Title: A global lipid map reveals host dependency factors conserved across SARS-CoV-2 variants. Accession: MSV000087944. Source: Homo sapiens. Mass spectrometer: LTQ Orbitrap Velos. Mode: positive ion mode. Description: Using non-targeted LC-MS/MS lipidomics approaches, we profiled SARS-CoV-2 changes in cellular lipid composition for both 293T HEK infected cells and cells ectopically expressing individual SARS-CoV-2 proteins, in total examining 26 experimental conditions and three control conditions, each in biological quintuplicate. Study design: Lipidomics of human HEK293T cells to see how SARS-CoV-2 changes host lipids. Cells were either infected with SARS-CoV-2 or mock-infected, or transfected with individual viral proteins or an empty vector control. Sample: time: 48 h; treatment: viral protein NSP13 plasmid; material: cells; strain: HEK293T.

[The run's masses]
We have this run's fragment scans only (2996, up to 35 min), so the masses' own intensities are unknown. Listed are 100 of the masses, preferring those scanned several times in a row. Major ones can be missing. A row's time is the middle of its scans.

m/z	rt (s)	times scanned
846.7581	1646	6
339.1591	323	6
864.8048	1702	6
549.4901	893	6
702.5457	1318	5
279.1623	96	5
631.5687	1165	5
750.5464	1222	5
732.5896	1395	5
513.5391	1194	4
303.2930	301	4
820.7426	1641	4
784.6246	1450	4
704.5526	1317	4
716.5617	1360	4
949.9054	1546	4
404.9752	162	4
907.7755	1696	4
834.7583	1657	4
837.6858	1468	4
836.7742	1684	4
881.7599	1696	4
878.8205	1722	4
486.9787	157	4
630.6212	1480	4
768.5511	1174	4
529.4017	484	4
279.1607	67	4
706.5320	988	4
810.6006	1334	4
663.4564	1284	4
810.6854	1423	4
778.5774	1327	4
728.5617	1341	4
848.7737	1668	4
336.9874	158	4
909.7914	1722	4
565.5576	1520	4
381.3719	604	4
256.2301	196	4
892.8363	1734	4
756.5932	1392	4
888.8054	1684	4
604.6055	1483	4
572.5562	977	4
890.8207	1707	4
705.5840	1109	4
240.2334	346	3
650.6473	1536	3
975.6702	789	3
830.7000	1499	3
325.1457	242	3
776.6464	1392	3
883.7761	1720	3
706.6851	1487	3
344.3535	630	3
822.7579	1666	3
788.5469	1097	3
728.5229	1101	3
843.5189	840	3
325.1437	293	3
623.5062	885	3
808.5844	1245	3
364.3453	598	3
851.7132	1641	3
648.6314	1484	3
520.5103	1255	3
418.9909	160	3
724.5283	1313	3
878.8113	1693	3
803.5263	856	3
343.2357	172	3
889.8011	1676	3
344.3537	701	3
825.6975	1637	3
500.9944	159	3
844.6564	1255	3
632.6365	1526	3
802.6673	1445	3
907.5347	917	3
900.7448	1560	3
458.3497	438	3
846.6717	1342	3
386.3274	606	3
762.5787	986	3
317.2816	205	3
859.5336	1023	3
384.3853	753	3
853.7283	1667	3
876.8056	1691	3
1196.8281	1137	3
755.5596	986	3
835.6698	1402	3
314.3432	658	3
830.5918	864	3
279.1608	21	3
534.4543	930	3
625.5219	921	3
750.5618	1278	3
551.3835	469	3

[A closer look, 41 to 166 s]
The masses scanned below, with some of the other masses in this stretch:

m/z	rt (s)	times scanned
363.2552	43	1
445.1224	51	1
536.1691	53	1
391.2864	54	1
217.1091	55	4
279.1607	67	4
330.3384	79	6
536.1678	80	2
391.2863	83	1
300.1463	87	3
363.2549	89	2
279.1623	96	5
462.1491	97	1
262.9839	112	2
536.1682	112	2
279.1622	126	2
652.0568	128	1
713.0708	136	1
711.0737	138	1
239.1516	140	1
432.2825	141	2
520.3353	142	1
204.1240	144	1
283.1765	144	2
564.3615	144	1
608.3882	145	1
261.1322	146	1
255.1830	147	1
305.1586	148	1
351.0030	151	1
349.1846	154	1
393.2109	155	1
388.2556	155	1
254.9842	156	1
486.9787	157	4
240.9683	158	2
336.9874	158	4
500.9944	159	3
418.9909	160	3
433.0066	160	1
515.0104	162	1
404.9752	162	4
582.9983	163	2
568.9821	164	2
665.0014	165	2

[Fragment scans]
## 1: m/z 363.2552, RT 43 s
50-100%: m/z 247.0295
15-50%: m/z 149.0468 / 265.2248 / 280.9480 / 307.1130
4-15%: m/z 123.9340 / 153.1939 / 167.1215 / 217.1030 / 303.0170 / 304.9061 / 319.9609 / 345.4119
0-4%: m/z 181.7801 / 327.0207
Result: Ion formula probably C22H35O4+. A better scan would help confirm this. Some main peaks are unassigned, so the spectrum may be mixed.

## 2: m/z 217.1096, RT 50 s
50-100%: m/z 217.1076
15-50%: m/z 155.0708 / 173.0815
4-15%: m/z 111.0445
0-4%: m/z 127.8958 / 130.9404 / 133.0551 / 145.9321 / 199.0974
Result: Small ions: 173.0815 C8H13O4+.

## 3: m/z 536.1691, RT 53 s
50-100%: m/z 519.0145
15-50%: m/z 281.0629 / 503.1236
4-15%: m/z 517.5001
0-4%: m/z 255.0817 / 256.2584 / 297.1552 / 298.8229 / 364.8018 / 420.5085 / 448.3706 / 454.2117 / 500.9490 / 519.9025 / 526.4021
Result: Likely siloxane background ion. A better scan would help confirm this.

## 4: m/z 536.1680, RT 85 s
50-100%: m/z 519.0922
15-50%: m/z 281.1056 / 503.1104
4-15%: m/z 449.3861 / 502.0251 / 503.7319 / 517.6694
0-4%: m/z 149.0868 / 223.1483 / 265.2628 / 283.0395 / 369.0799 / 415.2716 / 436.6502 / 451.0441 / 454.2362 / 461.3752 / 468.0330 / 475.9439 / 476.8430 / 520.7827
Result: Likely siloxane background ion. A better scan would help confirm this.

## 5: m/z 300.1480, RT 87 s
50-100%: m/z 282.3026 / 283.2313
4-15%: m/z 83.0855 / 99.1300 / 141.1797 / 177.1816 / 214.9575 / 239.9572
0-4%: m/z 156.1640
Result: Ion formula probably C14H23ClN3O2+. A better scan would help confirm this. Some main peaks are unassigned, so the spectrum may be mixed.

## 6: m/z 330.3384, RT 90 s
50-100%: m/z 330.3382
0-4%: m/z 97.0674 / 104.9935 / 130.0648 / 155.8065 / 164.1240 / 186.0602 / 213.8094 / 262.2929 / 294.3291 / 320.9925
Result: Ion formula probably C20H44NO2+.

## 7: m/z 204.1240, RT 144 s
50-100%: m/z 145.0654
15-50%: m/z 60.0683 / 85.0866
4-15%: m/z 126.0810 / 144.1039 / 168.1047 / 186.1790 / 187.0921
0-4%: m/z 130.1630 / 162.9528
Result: Ion formula probably C9H18NO4+. Some main peaks are unassigned, so the spectrum may be mixed.

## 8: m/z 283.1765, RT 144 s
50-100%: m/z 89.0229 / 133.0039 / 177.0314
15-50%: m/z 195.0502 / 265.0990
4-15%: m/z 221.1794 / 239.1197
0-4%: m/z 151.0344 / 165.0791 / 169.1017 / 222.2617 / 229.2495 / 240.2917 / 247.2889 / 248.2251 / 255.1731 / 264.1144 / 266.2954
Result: The ion is C12H27O7+. A better scan would help confirm this. Some main peaks are unassigned, so the spectrum may be mixed.

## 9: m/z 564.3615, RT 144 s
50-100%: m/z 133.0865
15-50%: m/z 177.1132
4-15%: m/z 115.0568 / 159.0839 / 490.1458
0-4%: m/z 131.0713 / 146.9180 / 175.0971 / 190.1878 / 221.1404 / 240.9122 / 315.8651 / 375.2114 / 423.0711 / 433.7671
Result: Likely dodecaethylene glycol, OCCOCCOCCOCCOCCOCCOCCOCCOCCOCCOCCOCCO (C24H50O13, [M+NH4]+). A better scan would help confirm this.
Chance of each structure for C24H50O13 [M+NH4]+:
  dodecaethylene glycol, OCCOCCOCCOCCOCCOCCOCCOCCOCCOCCOCCOCCO (72%)
  OCCOCCOCCOCCOCCOCCCCOCCOCCOCCOCCOCCOO (3%)
  other (25%)
Annotated peaks:
  133.0865: C6H13O3+ (*CCOCCOCCO)
  177.1132: C8H17O4+ (*CCOCCOCCOCCO)

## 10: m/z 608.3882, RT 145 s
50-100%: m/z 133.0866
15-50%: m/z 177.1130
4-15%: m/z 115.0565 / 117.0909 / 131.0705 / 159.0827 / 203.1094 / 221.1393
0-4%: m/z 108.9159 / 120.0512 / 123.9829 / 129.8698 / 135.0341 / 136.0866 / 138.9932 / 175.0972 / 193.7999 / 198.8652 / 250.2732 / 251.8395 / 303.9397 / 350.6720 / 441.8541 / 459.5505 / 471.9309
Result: Likely HO-PEG13-OH, OCCOCCOCCOCCOCCOCCOCCOCCOCCOCCOCCOCCOCCO (C26H54O14, [M+NH4]+). A better scan would help confirm this.
Chance of each structure for C26H54O14 [M+NH4]+:
  HO-PEG13-OH, OCCOCCOCCOCCOCCOCCOCCOCCOCCOCCOCCOCCOCCO (73%)
  other (27%)
Annotated peaks:
  117.0909: C6H13O2+
  131.0705: C6H11O3+
  133.0866: C6H13O3+ (*CCOCCOCCO)
  177.1130: C8H17O4+ (*CCOCCOCCOCCO)
  221.1393: C10H21O5+ (*CCOCCOCCOCCOCCO)

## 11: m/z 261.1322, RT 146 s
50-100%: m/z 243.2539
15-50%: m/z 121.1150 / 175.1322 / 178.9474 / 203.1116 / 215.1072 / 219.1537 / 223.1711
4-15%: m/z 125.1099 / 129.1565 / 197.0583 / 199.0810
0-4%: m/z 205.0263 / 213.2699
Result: The ion is C10H22NaO6+. Another ion of the same compound would help confirm this. Some main peaks are unassigned, so the spectrum may be mixed.

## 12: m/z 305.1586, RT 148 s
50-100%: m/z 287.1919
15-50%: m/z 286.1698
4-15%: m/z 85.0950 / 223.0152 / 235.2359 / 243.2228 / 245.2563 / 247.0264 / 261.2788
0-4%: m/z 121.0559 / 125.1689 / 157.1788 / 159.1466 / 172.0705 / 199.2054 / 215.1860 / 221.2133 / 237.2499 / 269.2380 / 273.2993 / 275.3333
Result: The ion is C12H26NaO7+. Another ion of the same compound would help confirm this. Some main peaks are unassigned, so the spectrum may be mixed.

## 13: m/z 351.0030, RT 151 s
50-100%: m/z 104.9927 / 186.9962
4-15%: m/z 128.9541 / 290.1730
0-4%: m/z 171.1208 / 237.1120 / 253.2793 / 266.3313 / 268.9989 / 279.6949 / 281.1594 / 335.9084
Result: Likely salt cluster ion: C8H12O8Na5+.

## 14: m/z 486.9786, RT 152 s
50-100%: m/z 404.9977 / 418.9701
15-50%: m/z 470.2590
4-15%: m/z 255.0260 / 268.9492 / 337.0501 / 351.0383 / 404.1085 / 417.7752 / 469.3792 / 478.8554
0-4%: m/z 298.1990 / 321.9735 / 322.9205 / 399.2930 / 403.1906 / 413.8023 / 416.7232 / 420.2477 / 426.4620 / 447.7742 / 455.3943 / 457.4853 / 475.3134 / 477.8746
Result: Likely salt cluster ion: C10H12O10F3Na6+. A better scan would help confirm this.

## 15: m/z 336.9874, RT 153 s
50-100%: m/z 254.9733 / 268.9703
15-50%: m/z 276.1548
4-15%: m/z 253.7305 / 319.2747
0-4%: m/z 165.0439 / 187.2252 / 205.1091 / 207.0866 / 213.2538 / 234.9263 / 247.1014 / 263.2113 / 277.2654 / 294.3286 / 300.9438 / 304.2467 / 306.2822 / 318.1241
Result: Likely inorganic or metal-containing ion. A better scan would help confirm this.

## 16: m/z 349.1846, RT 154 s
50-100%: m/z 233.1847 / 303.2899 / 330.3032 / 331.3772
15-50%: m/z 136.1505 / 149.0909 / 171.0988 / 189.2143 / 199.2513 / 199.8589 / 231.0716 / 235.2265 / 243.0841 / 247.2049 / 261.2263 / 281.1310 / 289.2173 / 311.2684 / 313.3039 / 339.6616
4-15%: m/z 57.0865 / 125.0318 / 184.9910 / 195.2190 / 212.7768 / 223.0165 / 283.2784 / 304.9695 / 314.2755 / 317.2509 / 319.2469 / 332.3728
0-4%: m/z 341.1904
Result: The ion is C14H30NaO8+. Another ion of the same compound would help confirm this. Some main peaks are unassigned, so the spectrum may be mixed.

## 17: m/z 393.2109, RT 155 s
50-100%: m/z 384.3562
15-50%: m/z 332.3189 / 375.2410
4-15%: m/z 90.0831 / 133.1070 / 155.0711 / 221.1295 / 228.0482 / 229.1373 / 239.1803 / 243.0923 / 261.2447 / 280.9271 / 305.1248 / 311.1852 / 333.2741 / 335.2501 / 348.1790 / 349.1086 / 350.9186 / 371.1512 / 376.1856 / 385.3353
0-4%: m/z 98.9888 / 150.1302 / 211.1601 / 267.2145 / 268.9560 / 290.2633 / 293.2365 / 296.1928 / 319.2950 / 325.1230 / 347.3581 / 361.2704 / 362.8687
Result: The ion is C16H34NaO9+. Another ion of the same compound would help confirm this. Some main peaks are unassigned, so the spectrum may be mixed.

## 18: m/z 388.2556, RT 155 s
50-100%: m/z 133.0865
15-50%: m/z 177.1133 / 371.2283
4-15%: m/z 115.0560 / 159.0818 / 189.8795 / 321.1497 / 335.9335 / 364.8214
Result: Likely Octaethylene glycol, OCCOCCOCCOCCOCCOCCOCCOCCO (C16H34O9, [M+NH4]+). Class: Organooxygen compounds.
Chance of each structure for C16H34O9 [M+NH4]+:
  Octaethylene glycol, OCCOCCOCCOCCOCCOCCOCCOCCO (88%)
  other (12%)
Annotated peaks:
  133.0865: C6H13O3+ (*CCOCCOCCO)
  159.0818: C11H11O+
  177.1133: C8H17O4+ (*CCOCCOCCOCCO)
  371.2283: C16H35O9+ (NH3 lost)

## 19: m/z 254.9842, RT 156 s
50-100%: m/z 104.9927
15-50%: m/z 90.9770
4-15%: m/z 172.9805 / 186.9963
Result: Likely salt cluster ion: C5H7O6Na4+.

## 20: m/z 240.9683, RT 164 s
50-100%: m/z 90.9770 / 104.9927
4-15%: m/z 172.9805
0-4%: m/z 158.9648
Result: Likely salt cluster ion: C4H5O6Na4+.

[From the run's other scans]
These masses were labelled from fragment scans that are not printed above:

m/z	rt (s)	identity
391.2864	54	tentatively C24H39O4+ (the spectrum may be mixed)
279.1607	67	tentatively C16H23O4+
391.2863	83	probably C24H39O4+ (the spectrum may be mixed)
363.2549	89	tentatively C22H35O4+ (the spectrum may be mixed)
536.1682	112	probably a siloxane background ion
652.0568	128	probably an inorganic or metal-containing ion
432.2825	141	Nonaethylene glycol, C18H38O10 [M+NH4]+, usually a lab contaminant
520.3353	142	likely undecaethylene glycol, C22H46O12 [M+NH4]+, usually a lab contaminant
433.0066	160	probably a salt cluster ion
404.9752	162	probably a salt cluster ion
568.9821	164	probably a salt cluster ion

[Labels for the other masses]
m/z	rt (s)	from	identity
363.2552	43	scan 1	tentatively C22H35O4+ (the spectrum may be mixed)
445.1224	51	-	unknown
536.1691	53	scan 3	probably a siloxane background ion
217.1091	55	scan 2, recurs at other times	unknown (perhaps background, or a peak's tail)
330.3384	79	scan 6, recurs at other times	tentatively C20H44NO2+ (perhaps background, or a peak's tail)
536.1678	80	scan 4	probably a siloxane background ion
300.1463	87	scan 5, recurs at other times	tentatively C14H23ClN3O2+ (the spectrum may be mixed) (perhaps background, or a peak's tail)
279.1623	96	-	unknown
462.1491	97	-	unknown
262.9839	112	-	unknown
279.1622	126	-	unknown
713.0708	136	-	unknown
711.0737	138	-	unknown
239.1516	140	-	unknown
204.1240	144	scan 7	tentatively C9H18NO4+ (the spectrum may be mixed)
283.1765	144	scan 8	probably C12H27O7+ (the spectrum may be mixed)
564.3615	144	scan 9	likely dodecaethylene glycol, C24H50O13 [M+NH4]+, usually a lab contaminant
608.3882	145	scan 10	likely HO-PEG13-OH, C26H54O14 [M+NH4]+, usually a lab contaminant
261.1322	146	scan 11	probably C10H22NaO6+ (the spectrum may be mixed), in a PEG-type series, so probably a contaminant
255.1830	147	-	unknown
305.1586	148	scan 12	probably C12H26NaO7+ (the spectrum may be mixed), in a PEG-type series, so probably a contaminant
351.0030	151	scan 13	probably a salt cluster ion
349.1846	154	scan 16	probably C14H30NaO8+ (the spectrum may be mixed), in a PEG-type series, so probably a contaminant
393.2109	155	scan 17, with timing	probably [M+Na]+ of the molecule that gives 388.2556 (likely Octaethylene glycol), usually a lab contaminant
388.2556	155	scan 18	likely Octaethylene glycol, C16H34O9 [M+NH4]+, usually a lab contaminant
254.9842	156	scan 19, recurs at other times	probably a salt cluster ion (perhaps background, or a peak's tail)
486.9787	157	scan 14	probably a salt cluster ion
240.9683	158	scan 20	probably a salt cluster ion
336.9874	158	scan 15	probably an inorganic or metal-containing ion
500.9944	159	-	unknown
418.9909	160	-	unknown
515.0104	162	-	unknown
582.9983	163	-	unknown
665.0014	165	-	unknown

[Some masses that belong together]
- At 155 s, 2 masses probably come from one molecule, likely Octaethylene glycol (C16H34O9), usually a lab contaminant: 388.2556 [M+NH4]+ and 393.2109 [M+Na]+.